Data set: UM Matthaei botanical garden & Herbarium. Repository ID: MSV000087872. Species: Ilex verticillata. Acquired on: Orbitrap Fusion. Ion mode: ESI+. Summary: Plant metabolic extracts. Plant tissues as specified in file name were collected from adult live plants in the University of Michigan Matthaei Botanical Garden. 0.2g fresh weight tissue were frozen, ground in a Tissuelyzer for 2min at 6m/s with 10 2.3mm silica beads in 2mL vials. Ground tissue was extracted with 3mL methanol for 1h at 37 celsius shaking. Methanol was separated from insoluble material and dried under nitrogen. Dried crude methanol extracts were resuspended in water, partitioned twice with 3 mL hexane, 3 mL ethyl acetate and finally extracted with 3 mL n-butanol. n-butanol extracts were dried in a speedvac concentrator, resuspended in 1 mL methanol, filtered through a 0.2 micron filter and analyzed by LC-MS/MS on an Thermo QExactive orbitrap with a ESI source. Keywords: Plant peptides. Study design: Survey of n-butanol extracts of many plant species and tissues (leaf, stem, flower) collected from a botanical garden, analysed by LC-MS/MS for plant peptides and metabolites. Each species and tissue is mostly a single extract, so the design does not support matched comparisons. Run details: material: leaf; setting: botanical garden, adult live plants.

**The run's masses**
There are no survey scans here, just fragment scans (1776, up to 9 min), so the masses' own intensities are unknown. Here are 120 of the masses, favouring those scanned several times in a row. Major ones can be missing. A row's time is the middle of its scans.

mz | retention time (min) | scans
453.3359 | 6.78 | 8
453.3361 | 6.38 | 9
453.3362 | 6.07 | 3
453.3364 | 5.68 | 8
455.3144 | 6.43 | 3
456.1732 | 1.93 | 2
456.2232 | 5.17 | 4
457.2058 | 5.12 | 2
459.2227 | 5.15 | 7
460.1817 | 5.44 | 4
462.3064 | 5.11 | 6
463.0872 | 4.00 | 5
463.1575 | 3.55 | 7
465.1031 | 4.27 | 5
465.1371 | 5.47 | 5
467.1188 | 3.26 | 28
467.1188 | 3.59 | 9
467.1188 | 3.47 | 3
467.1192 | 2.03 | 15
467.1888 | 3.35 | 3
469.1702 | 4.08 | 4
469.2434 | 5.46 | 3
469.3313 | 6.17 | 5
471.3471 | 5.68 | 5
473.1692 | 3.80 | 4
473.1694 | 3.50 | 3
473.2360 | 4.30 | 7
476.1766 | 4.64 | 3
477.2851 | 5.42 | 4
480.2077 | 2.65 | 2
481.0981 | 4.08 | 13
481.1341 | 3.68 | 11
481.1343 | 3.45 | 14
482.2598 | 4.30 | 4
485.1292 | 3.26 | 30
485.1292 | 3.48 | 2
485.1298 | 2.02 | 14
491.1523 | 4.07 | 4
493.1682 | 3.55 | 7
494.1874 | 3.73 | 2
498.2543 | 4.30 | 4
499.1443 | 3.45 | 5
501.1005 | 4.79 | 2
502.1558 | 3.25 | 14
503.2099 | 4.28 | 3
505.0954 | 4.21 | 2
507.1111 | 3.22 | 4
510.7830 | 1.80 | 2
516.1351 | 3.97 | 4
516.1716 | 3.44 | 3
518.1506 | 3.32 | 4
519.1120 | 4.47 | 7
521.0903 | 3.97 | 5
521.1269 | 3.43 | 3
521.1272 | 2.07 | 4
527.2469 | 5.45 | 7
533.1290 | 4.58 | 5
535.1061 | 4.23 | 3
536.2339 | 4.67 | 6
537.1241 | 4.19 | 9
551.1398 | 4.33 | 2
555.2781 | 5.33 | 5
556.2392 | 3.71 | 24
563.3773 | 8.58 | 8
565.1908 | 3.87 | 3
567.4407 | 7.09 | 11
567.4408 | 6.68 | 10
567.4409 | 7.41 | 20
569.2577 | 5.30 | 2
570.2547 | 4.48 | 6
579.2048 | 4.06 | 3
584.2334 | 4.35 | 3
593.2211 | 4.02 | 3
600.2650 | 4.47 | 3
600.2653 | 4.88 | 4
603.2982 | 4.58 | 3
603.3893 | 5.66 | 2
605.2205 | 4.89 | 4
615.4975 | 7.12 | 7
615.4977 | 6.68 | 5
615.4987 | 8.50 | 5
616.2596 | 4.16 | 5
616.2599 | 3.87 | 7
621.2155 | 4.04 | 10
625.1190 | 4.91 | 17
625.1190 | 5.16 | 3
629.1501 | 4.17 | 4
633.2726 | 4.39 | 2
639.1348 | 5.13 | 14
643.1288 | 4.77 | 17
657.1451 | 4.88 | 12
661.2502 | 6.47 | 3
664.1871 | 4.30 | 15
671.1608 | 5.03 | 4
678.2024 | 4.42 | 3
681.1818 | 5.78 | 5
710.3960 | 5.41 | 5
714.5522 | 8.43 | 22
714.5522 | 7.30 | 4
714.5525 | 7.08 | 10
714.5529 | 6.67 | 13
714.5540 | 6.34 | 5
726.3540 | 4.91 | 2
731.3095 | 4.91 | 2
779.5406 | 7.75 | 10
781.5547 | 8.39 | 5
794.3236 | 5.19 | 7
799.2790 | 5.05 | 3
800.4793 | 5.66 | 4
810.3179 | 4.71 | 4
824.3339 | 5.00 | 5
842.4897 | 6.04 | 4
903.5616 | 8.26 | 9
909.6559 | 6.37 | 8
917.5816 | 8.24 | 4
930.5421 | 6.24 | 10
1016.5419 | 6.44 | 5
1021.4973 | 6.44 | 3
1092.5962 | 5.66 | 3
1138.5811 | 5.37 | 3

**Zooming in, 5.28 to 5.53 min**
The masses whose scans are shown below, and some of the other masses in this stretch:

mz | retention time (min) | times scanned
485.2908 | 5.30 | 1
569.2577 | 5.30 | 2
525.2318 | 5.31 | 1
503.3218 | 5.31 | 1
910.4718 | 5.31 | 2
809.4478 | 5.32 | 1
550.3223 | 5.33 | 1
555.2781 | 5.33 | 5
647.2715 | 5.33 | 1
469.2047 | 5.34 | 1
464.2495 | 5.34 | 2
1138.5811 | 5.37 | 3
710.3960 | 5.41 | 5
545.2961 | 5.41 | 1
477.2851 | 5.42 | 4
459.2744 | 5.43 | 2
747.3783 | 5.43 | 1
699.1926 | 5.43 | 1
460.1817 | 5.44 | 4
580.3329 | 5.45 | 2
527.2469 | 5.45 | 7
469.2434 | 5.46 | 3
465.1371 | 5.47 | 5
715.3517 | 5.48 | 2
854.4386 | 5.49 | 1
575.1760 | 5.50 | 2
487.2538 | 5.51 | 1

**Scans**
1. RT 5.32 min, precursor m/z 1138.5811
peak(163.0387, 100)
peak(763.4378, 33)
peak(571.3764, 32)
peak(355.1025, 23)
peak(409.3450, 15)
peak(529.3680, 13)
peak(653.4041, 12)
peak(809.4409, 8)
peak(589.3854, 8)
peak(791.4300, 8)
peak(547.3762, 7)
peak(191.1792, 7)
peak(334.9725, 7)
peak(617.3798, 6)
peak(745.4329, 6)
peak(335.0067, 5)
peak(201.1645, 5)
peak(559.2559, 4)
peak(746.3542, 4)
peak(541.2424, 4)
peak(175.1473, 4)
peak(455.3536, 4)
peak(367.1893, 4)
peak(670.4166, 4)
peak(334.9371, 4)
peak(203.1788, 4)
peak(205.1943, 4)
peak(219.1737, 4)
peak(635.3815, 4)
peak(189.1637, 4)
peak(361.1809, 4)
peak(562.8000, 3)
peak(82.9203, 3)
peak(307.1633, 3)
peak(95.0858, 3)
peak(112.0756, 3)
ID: Best ion formula, uncertain: C54H90NO24+. The selected precursor is its M+2 isotope peak. Confidence 0.52.

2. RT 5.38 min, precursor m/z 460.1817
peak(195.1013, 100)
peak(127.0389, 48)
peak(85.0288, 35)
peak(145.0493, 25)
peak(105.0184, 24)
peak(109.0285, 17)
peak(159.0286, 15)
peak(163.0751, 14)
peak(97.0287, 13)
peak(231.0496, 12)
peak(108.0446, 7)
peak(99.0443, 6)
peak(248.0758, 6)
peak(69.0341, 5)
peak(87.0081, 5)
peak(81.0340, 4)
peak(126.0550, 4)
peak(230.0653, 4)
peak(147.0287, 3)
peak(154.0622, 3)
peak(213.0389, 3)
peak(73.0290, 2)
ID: Likely formula C20H26O11 ([M+NH4]+, ion C20H30NO11+). Confidence 0.99.
Possible structures for C20H26O11 [M+NH4]+ (probability): C=CCc1cc(OC)c(OC2OC(COC(=O)CC(=O)O)C(O)C(O)C2O)c(OC)c1 (in silico) (0.11) | other (0.89)
Peak assignments: 69.0341: C4H5O+ | 81.0340: C5H5O+ | 85.0288: C4H5O2+ | 87.0081: C3H3O3+ | 97.0287: C5H5O2+ | 99.0443: C5H7O2+ | 105.0184: C3H5O4+ | 109.0285: C6H5O2+ | 127.0389: C6H7O3+ | 145.0493: C6H9O4+ | 159.0286: C6H7O5+ | 163.0751: C10H11O2+ | 195.1013: C11H15O3+ | 231.0496: C9H11O7+ | 248.0758: C9H14NO7+

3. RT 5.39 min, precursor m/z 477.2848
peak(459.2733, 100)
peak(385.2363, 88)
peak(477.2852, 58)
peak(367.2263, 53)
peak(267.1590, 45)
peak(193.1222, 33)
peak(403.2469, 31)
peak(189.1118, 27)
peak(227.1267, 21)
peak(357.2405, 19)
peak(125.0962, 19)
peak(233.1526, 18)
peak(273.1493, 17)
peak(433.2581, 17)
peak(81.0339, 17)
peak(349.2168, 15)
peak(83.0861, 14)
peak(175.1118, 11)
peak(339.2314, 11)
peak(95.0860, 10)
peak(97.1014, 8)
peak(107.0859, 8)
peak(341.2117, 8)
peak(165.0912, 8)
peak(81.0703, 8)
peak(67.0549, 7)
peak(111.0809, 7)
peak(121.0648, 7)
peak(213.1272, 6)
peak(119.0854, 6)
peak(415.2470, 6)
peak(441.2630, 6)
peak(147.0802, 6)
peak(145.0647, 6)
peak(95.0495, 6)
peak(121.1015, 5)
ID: Composition C27H41O7+; not identified further. Confidence 0.99.
Peak assignments: 67.0549: C5H7+ | 81.0339: C5H5O+ | 81.0703: C6H9+ | 83.0861: C6H11+ | 95.0495: C6H7O+ | 95.0860: C7H11+ | 97.1014: C7H13+ | 107.0859: C8H11+ | 111.0809: C7H11O+ | 119.0854: C9H11+ | 121.0648: C8H9O+ | 121.1015: C9H13+ | 125.0962: C8H13O+ | 145.0647: C10H9O+ | 147.0802: C10H11O+ | 165.0912: C10H13O2+ | 175.1118: C12H15O+ | 189.1118: C9H17O4+ | 193.1222: C12H17O2+ | 213.1272: C15H17O+ | 267.1590: C15H23O4+ | 273.1493: C17H21O3+ | 339.2314: C23H31O2+ | 341.2117: C22H29O3+ | 349.2168: C24H29O2+ | 367.2263: C24H31O3+ | 385.2363: C24H33O4+ (loss of C3H8O3) | 403.2469: C24H35O5+ (loss of C3H6O2) | 415.2470: C25H35O5+ (loss of C2H6O2) | 433.2581: C25H37O6+ (loss of C2H4O) | 441.2630: C27H37O5+ (loss of 2 H2O) | 459.2733: C27H39O6+ (loss of H2O) | 477.2852: C27H41O7+ (precursor)

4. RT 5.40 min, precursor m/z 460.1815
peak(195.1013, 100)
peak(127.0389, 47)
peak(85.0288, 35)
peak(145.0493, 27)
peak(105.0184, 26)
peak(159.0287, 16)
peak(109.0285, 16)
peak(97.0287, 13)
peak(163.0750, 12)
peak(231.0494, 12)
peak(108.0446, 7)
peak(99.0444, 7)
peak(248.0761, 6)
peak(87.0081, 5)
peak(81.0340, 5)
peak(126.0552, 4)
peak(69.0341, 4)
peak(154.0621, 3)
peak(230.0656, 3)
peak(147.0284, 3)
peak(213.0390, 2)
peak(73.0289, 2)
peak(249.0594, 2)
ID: Likely formula C20H26O11 ([M+NH4]+, ion C20H30NO11+). Confidence 0.99.
Possible structures for C20H26O11 [M+NH4]+ (probability): C=CCc1cc(OC)c(OC2OC(COC(=O)CC(=O)O)C(O)C(O)C2O)c(OC)c1 (in silico) (0.11) | other (0.89)
Peak assignments: 81.0340: C5H5O+ | 85.0288: C4H5O2+ | 87.0081: C3H3O3+ | 97.0287: C5H5O2+ | 99.0444: C5H7O2+ | 105.0184: C3H5O4+ | 109.0285: C6H5O2+ | 127.0389: C6H7O3+ | 145.0493: C6H9O4+ | 159.0287: C6H7O5+ | 163.0750: C10H11O2+ | 195.1013: C11H15O3+ | 231.0494: C9H11O7+ | 248.0761: C9H14NO7+

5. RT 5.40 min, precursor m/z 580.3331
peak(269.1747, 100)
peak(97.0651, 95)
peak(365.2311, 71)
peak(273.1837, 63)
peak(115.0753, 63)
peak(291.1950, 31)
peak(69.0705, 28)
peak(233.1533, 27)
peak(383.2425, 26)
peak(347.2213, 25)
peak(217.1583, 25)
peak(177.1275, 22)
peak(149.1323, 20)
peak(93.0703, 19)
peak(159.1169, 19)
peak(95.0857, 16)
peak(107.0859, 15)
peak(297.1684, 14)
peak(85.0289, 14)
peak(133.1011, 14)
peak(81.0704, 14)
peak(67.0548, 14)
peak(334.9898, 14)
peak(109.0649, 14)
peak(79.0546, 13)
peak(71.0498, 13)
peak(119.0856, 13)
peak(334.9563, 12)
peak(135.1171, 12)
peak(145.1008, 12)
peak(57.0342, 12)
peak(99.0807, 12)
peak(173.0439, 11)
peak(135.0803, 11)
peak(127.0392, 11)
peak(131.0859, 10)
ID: Likely formula C27H46O12 ([M+NH4]+, ion C27H50NO12+). Confidence 0.98.
Peak assignments: 57.0342: C3H5O+ | 67.0548: C5H7+ | 69.0705: C5H9+ | 71.0498: C4H7O+ | 79.0546: C6H7+ | 81.0704: C6H9+ | 85.0289: C4H5O2+ | 93.0703: C7H9+ | 95.0857: C7H11+ | 97.0651: C6H9O+ | 99.0807: C6H11O+ | 107.0859: C8H11+ | 109.0649: C7H9O+ | 115.0753: C6H11O2+ | 119.0856: C9H11+ | 127.0392: C6H7O3+ | 131.0859: C10H11+ | 133.1011: C10H13+ | 135.0803: C9H11O+ | 135.1171: C10H15+ | 145.1008: C11H13+ | 149.1323: C11H17+ | 159.1169: C12H15+ | 173.0439: C7H9O5+ | 177.1275: C12H17O+ | 217.1583: C15H21O+ | 233.1533: C15H21O2+ | 269.1747: C15H25O4+ | 291.1950: C18H27O3+ | 297.1684: C16H25O5+ | 383.2425: C21H35O6+

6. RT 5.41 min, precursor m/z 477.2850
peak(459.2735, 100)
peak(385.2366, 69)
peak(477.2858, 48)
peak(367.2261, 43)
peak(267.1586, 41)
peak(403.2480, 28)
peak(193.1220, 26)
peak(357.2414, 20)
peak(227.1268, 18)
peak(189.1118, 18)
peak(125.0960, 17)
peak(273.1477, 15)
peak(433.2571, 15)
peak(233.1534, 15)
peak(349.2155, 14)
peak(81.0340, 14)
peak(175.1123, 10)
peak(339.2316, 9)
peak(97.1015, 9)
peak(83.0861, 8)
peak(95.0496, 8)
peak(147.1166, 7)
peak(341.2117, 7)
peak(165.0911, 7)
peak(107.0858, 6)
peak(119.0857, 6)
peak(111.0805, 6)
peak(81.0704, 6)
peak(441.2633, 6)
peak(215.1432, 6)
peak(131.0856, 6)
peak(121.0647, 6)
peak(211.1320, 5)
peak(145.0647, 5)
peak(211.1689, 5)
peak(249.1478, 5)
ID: Composition C27H41O7+; not identified further. Confidence 0.99.
Peak assignments: 81.0340: C5H5O+ | 81.0704: C6H9+ | 83.0861: C6H11+ | 95.0496: C6H7O+ | 97.1015: C7H13+ | 107.0858: C8H11+ | 111.0805: C7H11O+ | 119.0857: C9H11+ | 121.0647: C8H9O+ | 125.0960: C8H13O+ | 131.0856: C10H11+ | 145.0647: C10H9O+ | 147.1166: C11H15+ | 165.0911: C10H13O2+ | 175.1123: C12H15O+ | 189.1118: C9H17O4+ | 193.1220: C12H17O2+ | 211.1689: C13H23O2+ | 215.1432: C15H19O+ | 233.1534: C15H21O2+ | 249.1478: C15H21O3+ | 267.1586: C15H23O4+ | 273.1477: C17H21O3+ | 339.2316: C23H31O2+ | 341.2117: C22H29O3+ | 349.2155: C24H29O2+ | 357.2414: C23H33O3+ | 367.2261: C24H31O3+ | 385.2366: C24H33O4+ (loss of C3H8O3) | 403.2480: C24H35O5+ (loss of C3H6O2) | 433.2571: C25H37O6+ (loss of C2H4O) | 441.2633: C27H37O5+ (loss of 2 H2O) | 459.2735: C27H39O6+ (loss of H2O) | 477.2858: C27H41O7+ (precursor)

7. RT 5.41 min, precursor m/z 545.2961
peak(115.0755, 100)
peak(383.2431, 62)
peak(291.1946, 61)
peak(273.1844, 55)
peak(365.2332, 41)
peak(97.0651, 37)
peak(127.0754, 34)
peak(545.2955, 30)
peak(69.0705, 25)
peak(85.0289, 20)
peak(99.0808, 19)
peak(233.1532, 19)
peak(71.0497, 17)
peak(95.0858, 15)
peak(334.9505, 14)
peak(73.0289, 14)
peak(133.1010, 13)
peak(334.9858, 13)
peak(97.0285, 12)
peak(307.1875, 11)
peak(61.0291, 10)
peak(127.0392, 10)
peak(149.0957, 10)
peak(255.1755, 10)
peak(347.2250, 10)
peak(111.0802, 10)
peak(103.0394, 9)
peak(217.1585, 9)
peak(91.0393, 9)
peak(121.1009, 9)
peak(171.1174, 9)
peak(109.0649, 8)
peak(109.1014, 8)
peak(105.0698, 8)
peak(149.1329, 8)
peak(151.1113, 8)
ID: Appears at about the same time as scan 5, and the two masses fit one molecule, C27H46O12, as [M+NH4]+ there and [M+H-H2O]+ here. So this ion is probably C27H45O11+.
Peak assignments: 61.0291: C2H5O2+ | 69.0705: C5H9+ | 71.0497: C4H7O+ | 73.0289: C3H5O2+ | 85.0289: C4H5O2+ | 91.0393: C3H7O3+ | 95.0858: C7H11+ | 97.0285: C5H5O2+ | 97.0651: C6H9O+ | 99.0808: C6H11O+ | 103.0394: C4H7O3+ | 105.0698: C8H9+ | 109.0649: C7H9O+ | 109.1014: C8H13+ | 111.0802: C7H11O+ | 115.0755: C6H11O2+ | 121.1009: C9H13+ | 127.0392: C6H7O3+ | 127.0754: C7H11O2+ | 133.1010: C10H13+ | 149.0957: C10H13O+ | 149.1329: C11H17+ | 151.1113: C10H15O+ | 171.1174: C13H15+ | 217.1585: C15H21O+ | 233.1532: C15H21O2+ | 255.1755: C18H23O+ | 273.1844: C18H25O2+ | 291.1946: C18H27O3+ | 365.2332: C21H33O5+ | 383.2431: C21H35O6+ | 545.2955: C27H45O11+ (precursor)

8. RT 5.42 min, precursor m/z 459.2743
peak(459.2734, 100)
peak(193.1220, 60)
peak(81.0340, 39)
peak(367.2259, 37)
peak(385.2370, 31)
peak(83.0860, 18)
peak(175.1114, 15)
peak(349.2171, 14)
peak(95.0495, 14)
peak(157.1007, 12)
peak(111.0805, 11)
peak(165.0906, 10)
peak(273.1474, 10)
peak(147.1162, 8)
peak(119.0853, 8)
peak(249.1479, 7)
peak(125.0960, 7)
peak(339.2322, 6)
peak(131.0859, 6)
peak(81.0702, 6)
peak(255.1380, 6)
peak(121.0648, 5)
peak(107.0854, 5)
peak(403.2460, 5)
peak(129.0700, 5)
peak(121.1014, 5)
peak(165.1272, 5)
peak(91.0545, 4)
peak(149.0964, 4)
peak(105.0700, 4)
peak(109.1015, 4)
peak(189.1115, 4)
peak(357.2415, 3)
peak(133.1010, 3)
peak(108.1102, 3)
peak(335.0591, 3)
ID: Composition C27H39O6+; not identified further. Confidence 0.96.
Peak assignments: 81.0340: C5H5O+ | 81.0702: C6H9+ | 83.0860: C6H11+ | 91.0545: C7H7+ | 95.0495: C6H7O+ | 105.0700: C8H9+ | 107.0854: C8H11+ | 109.1015: C8H13+ | 111.0805: C7H11O+ | 119.0853: C9H11+ | 121.0648: C8H9O+ | 121.1014: C9H13+ | 125.0960: C8H13O+ | 129.0700: C10H9+ | 131.0859: C10H11+ | 133.1010: C10H13+ | 147.1162: C11H15+ | 149.0964: C10H13O+ | 157.1007: C12H13+ | 165.0906: C10H13O2+ | 165.1272: C11H17O+ | 175.1114: C12H15O+ | 189.1115: C9H17O4+ | 193.1220: C12H17O2+ | 249.1479: C15H21O3+ | 255.1380: C17H19O2+ | 273.1474: C17H21O3+ | 339.2322: C23H31O2+ | 349.2171: C24H29O2+ | 357.2415: C23H33O3+ | 367.2259: C24H31O3+ (loss of C3H8O3) | 385.2370: C24H33O4+ (loss of C3H6O2) | 459.2734: C27H39O6+ (precursor)

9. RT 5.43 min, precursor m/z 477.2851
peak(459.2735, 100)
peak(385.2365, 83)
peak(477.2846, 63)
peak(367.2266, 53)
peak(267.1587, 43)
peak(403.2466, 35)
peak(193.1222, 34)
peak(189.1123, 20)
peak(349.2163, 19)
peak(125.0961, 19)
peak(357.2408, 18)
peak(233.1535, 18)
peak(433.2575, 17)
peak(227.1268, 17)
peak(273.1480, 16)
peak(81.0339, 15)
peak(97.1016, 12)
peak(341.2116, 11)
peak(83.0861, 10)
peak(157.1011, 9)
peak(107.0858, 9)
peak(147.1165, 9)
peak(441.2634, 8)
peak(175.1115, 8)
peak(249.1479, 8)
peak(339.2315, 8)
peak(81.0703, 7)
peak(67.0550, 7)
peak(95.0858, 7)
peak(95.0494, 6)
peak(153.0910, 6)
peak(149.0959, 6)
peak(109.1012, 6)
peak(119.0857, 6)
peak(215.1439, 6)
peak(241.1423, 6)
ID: Composition C27H41O7+; not identified further. Confidence 0.99.
Peak assignments: 67.0550: C5H7+ | 81.0339: C5H5O+ | 81.0703: C6H9+ | 83.0861: C6H11+ | 95.0494: C6H7O+ | 95.0858: C7H11+ | 97.1016: C7H13+ | 107.0858: C8H11+ | 109.1012: C8H13+ | 119.0857: C9H11+ | 125.0961: C8H13O+ | 147.1165: C11H15+ | 149.0959: C10H13O+ | 153.0910: C9H13O2+ | 157.1011: C12H13+ | 175.1115: C12H15O+ | 189.1123: C9H17O4+ | 193.1222: C12H17O2+ | 215.1439: C15H19O+ | 227.1268: C12H19O4+ | 233.1535: C15H21O2+ | 249.1479: C15H21O3+ | 267.1587: C15H23O4+ | 273.1480: C17H21O3+ | 339.2315: C23H31O2+ | 341.2116: C22H29O3+ | 349.2163: C24H29O2+ | 367.2266: C24H31O3+ | 385.2365: C24H33O4+ (loss of C3H8O3) | 403.2466: C24H35O5+ (loss of C3H6O2) | 433.2575: C25H37O6+ (loss of C2H4O) | 441.2634: C27H37O5+ (loss of 2 H2O) | 459.2735: C27H39O6+ (loss of H2O) | 477.2846: C27H41O7+ (precursor)

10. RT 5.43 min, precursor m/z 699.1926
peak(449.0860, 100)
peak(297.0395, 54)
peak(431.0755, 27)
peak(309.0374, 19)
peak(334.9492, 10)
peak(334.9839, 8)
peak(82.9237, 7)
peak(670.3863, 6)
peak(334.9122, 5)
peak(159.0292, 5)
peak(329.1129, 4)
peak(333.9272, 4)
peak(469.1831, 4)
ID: Best ion formula, uncertain: C32H36NaO16+. This scan alone may not settle the call. Confidence 0.81.
Peak assignments: 159.0292: C6H7O5+ | 297.0395: C16H9O6+ | 309.0374: C15H10NaO6+ | 431.0755: C22H16NaO8+ | 469.1831: C24H30NaO8+

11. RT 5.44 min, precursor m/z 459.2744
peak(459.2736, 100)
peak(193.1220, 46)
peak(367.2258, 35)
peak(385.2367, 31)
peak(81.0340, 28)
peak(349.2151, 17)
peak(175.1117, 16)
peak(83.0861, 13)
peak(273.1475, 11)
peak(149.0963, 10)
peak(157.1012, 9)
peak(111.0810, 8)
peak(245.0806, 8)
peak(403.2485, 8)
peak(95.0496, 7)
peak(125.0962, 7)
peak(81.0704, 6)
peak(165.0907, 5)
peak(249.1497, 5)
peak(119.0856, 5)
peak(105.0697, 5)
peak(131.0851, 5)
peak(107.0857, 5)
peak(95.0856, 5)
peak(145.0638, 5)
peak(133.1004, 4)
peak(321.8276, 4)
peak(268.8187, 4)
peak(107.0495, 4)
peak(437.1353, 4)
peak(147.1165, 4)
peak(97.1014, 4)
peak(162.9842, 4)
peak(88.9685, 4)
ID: Composition C27H39O6+; not identified further. Confidence 0.96.
Peak assignments: 81.0340: C5H5O+ | 81.0704: C6H9+ | 83.0861: C6H11+ | 95.0496: C6H7O+ | 95.0856: C7H11+ | 97.1014: C7H13+ | 105.0697: C8H9+ | 107.0495: C7H7O+ | 107.0857: C8H11+ | 111.0810: C7H11O+ | 119.0856: C9H11+ | 125.0962: C8H13O+ | 131.0851: C10H11+ | 133.1004: C10H13+ | 147.1165: C11H15+ | 149.0963: C10H13O+ | 157.1012: C12H13+ | 165.0907: C10H13O2+ | 175.1117: C12H15O+ | 193.1220: C12H17O2+ | 245.0806: C14H13O4+ | 249.1497: C15H21O3+ | 273.1475: C17H21O3+ | 349.2151: C24H29O2+ | 367.2258: C24H31O3+ (loss of C3H8O3) | 385.2367: C24H33O4+ (loss of C3H6O2) | 403.2485: C24H35O5+ (loss of C3H4O) | 459.2736: C27H39O6+ (precursor)

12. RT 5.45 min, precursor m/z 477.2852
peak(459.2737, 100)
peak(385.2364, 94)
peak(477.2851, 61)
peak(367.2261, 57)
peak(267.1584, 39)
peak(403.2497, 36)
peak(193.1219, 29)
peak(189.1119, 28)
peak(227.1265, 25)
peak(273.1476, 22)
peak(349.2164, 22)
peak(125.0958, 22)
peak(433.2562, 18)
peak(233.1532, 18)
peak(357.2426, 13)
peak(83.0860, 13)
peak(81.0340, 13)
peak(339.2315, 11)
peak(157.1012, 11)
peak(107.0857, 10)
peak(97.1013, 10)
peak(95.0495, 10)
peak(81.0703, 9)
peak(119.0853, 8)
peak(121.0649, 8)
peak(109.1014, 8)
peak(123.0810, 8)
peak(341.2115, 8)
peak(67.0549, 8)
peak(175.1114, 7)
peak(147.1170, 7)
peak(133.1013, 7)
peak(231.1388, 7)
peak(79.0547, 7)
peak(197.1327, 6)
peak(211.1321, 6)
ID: Composition C27H41O7+; not identified further. Confidence 0.99.
Peak assignments: 67.0549: C5H7+ | 79.0547: C6H7+ | 81.0340: C5H5O+ | 81.0703: C6H9+ | 83.0860: C6H11+ | 95.0495: C6H7O+ | 97.1013: C7H13+ | 107.0857: C8H11+ | 109.1014: C8H13+ | 119.0853: C9H11+ | 121.0649: C8H9O+ | 123.0810: C8H11O+ | 125.0958: C8H13O+ | 133.1013: C10H13+ | 147.1170: C11H15+ | 157.1012: C12H13+ | 175.1114: C12H15O+ | 189.1119: C9H17O4+ | 193.1219: C12H17O2+ | 197.1327: C15H17+ | 211.1321: C12H19O3+ | 231.1388: C15H19O2+ | 233.1532: C15H21O2+ | 267.1584: C15H23O4+ | 273.1476: C17H21O3+ | 339.2315: C23H31O2+ | 341.2115: C22H29O3+ | 349.2164: C24H29O2+ | 357.2426: C23H33O3+ | 367.2261: C24H31O3+ | 385.2364: C24H33O4+ (loss of C3H8O3) | 403.2497: C24H35O5+ (loss of C3H6O2) | 459.2737: C27H39O6+ (loss of H2O) | 477.2851: C27H41O7+ (precursor)

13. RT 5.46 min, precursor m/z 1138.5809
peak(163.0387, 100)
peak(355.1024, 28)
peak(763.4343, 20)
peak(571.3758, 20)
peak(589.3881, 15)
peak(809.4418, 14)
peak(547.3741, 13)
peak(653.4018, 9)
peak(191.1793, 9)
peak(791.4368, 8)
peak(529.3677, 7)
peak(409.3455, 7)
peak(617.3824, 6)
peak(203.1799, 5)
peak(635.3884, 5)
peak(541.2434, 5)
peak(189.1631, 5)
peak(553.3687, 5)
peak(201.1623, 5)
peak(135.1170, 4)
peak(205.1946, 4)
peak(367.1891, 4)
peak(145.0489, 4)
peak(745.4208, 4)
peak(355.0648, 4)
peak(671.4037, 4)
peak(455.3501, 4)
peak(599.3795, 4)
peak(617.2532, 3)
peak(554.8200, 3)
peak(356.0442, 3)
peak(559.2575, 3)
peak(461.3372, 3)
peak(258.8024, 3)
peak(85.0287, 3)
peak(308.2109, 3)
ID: [M+NH4]+ of C54H86O24; a weak lead is CC1(C)CCC2(C(=O)OC3OC(CO)C(O)C(O)C3O)CCC3(C)C(=CCC4C5(C)CCC(OC6OC(C(=O)O)C(OC7OC(CO)C(O)C(O)C7O)C(OC7OC(CO)C(O)C(O)C7O)C6O)C(C)(C)C5CCC43C)C2C1 or something close to it. The selected precursor is its M+2 isotope peak. Confidence 0.66.

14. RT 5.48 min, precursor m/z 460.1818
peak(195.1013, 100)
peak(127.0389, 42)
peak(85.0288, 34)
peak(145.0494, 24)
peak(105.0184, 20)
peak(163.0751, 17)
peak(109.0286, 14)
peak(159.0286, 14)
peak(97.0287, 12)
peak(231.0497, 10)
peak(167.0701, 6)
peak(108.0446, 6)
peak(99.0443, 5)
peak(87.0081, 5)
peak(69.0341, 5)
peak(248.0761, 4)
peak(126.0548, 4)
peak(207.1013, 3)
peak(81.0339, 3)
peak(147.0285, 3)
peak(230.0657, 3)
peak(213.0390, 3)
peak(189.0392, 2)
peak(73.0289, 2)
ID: Likely formula C20H26O11 ([M+NH4]+, ion C20H30NO11+). Confidence 0.98.
Possible structures for C20H26O11 [M+NH4]+ (probability): C=CCc1cc(OC)c(OC2OC(COC(=O)CC(=O)O)C(O)C(O)C2O)c(OC)c1 (in silico) (0.11) | other (0.89)
Peak assignments: 69.0341: C4H5O+ | 85.0288: C4H5O2+ | 87.0081: C3H3O3+ | 97.0287: C5H5O2+ | 99.0443: C5H7O2+ | 105.0184: C3H5O4+ | 109.0286: C6H5O2+ | 127.0389: C6H7O3+ | 145.0494: C6H9O4+ | 159.0286: C6H7O5+ | 163.0751: C10H11O2+ | 167.0701: C9H11O3+ | 195.1013: C11H15O3+ | 231.0497: C9H11O7+ | 248.0761: C9H14NO7+

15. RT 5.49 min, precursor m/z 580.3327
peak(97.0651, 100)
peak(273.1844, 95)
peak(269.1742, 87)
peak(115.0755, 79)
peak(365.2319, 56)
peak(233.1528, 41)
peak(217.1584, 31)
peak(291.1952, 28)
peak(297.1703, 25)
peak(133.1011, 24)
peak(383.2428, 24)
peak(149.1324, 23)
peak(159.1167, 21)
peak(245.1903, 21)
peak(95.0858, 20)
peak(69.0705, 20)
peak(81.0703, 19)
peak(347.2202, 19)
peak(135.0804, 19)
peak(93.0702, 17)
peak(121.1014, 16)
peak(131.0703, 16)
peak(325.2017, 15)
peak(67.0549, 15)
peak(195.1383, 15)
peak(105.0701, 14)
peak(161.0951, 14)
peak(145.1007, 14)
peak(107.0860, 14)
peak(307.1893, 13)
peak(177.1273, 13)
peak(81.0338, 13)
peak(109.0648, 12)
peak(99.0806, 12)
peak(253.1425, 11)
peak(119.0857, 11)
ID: Likely formula C27H46O12 ([M+NH4]+, ion C27H50NO12+). Confidence 0.97.
Peak assignments: 67.0549: C5H7+ | 69.0705: C5H9+ | 81.0338: C5H5O+ | 81.0703: C6H9+ | 93.0702: C7H9+ | 95.0858: C7H11+ | 97.0651: C6H9O+ | 99.0806: C6H11O+ | 105.0701: C8H9+ | 107.0860: C8H11+ | 109.0648: C7H9O+ | 115.0755: C6H11O2+ | 119.0857: C9H11+ | 121.1014: C9H13+ | 131.0703: C6H11O3+ | 133.1011: C10H13+ | 135.0804: C9H11O+ | 145.1007: C11H13+ | 149.1324: C11H17+ | 159.1167: C12H15+ | 177.1273: C12H17O+ | 195.1383: C12H19O2+ | 217.1584: C15H21O+ | 233.1528: C15H21O2+ | 245.1903: C17H25O+ | 253.1425: C14H21O4+ | 269.1742: C15H25O4+ | 273.1844: C18H25O2+ | 291.1952: C18H27O3+ | 297.1703: C16H25O5+ | 307.1893: C18H27O4+ | 325.2017: C18H29O5+ | 383.2428: C21H35O6+

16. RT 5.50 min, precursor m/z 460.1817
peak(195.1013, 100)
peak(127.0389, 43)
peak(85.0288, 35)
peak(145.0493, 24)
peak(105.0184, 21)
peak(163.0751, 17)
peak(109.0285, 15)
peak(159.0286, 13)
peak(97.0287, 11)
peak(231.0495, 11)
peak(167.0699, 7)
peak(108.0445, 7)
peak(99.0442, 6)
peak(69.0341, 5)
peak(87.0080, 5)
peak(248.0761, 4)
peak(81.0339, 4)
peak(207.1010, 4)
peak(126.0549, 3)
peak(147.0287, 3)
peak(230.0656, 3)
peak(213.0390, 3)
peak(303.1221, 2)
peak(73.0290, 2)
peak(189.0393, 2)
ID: Likely formula C20H26O11 ([M+NH4]+, ion C20H30NO11+). Confidence 0.98.
Possible structures for C20H26O11 [M+NH4]+ (probability): C=CCc1cc(OC)c(OC2OC(COC(=O)CC(=O)O)C(O)C(O)C2O)c(OC)c1 (in silico) (0.11) | other (0.89)
Peak assignments: 69.0341: C4H5O+ | 85.0288: C4H5O2+ | 87.0080: C3H3O3+ | 97.0287: C5H5O2+ | 99.0442: C5H7O2+ | 105.0184: C3H5O4+ | 109.0285: C6H5O2+ | 127.0389: C6H7O3+ | 145.0493: C6H9O4+ | 159.0286: C6H7O5+ | 163.0751: C10H11O2+ | 167.0699: C9H11O3+ | 195.1013: C11H15O3+ | 231.0495: C9H11O7+ | 248.0761: C9H14NO7+

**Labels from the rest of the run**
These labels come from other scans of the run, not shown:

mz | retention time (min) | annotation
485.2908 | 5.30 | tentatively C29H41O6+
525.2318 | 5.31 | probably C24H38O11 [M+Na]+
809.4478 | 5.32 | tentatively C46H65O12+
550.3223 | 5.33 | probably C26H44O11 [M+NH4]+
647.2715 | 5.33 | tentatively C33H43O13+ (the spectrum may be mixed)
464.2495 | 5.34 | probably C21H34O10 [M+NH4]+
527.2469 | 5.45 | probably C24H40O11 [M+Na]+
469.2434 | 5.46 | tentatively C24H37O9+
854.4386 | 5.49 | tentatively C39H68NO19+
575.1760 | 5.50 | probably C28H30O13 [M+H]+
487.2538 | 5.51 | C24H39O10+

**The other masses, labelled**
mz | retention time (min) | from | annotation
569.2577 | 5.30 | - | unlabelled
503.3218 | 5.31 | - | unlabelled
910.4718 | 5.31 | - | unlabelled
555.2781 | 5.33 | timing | probably [M+Na]+ of the molecule that gives 550.3223 (C26H44O11)
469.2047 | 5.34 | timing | probably [M+Na]+ of the molecule that gives 464.2495 (C21H34O10)
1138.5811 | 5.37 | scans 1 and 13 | perhaps an isotope peak of C54H90NO24+
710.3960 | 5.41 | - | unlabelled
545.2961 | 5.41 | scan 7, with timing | probably [M+H-H2O]+ of the molecule that gives 580.3329 (C27H46O12)
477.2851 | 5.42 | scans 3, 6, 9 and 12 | C27H41O7+
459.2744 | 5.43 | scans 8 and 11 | C27H39O6+
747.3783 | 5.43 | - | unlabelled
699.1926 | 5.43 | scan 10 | tentatively C32H36NaO16+
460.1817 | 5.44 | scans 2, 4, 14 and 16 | probably C20H26O11 [M+NH4]+
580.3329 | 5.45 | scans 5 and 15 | probably C27H46O12 [M+NH4]+
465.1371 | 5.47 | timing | probably [M+Na]+ of the molecule that gives 460.1817 (C20H26O11)
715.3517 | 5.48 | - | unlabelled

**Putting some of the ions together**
- At 5.33 min, 2 masses probably come from one molecule, C26H44O11: 550.3223 [M+NH4]+ and 555.2781 [M+Na]+.
- At 5.34 min, 2 masses probably come from one molecule, C21H34O10: 464.2495 [M+NH4]+ and 469.2047 [M+Na]+.
- At 5.44 min, 2 masses probably come from one molecule, C20H26O11: 460.1817 [M+NH4]+ and 465.1371 [M+Na]+.
- At 5.45 min, 2 masses probably come from one molecule, C27H46O12: 580.3329 [M+NH4]+ and 545.2961 [M+H-H2O]+.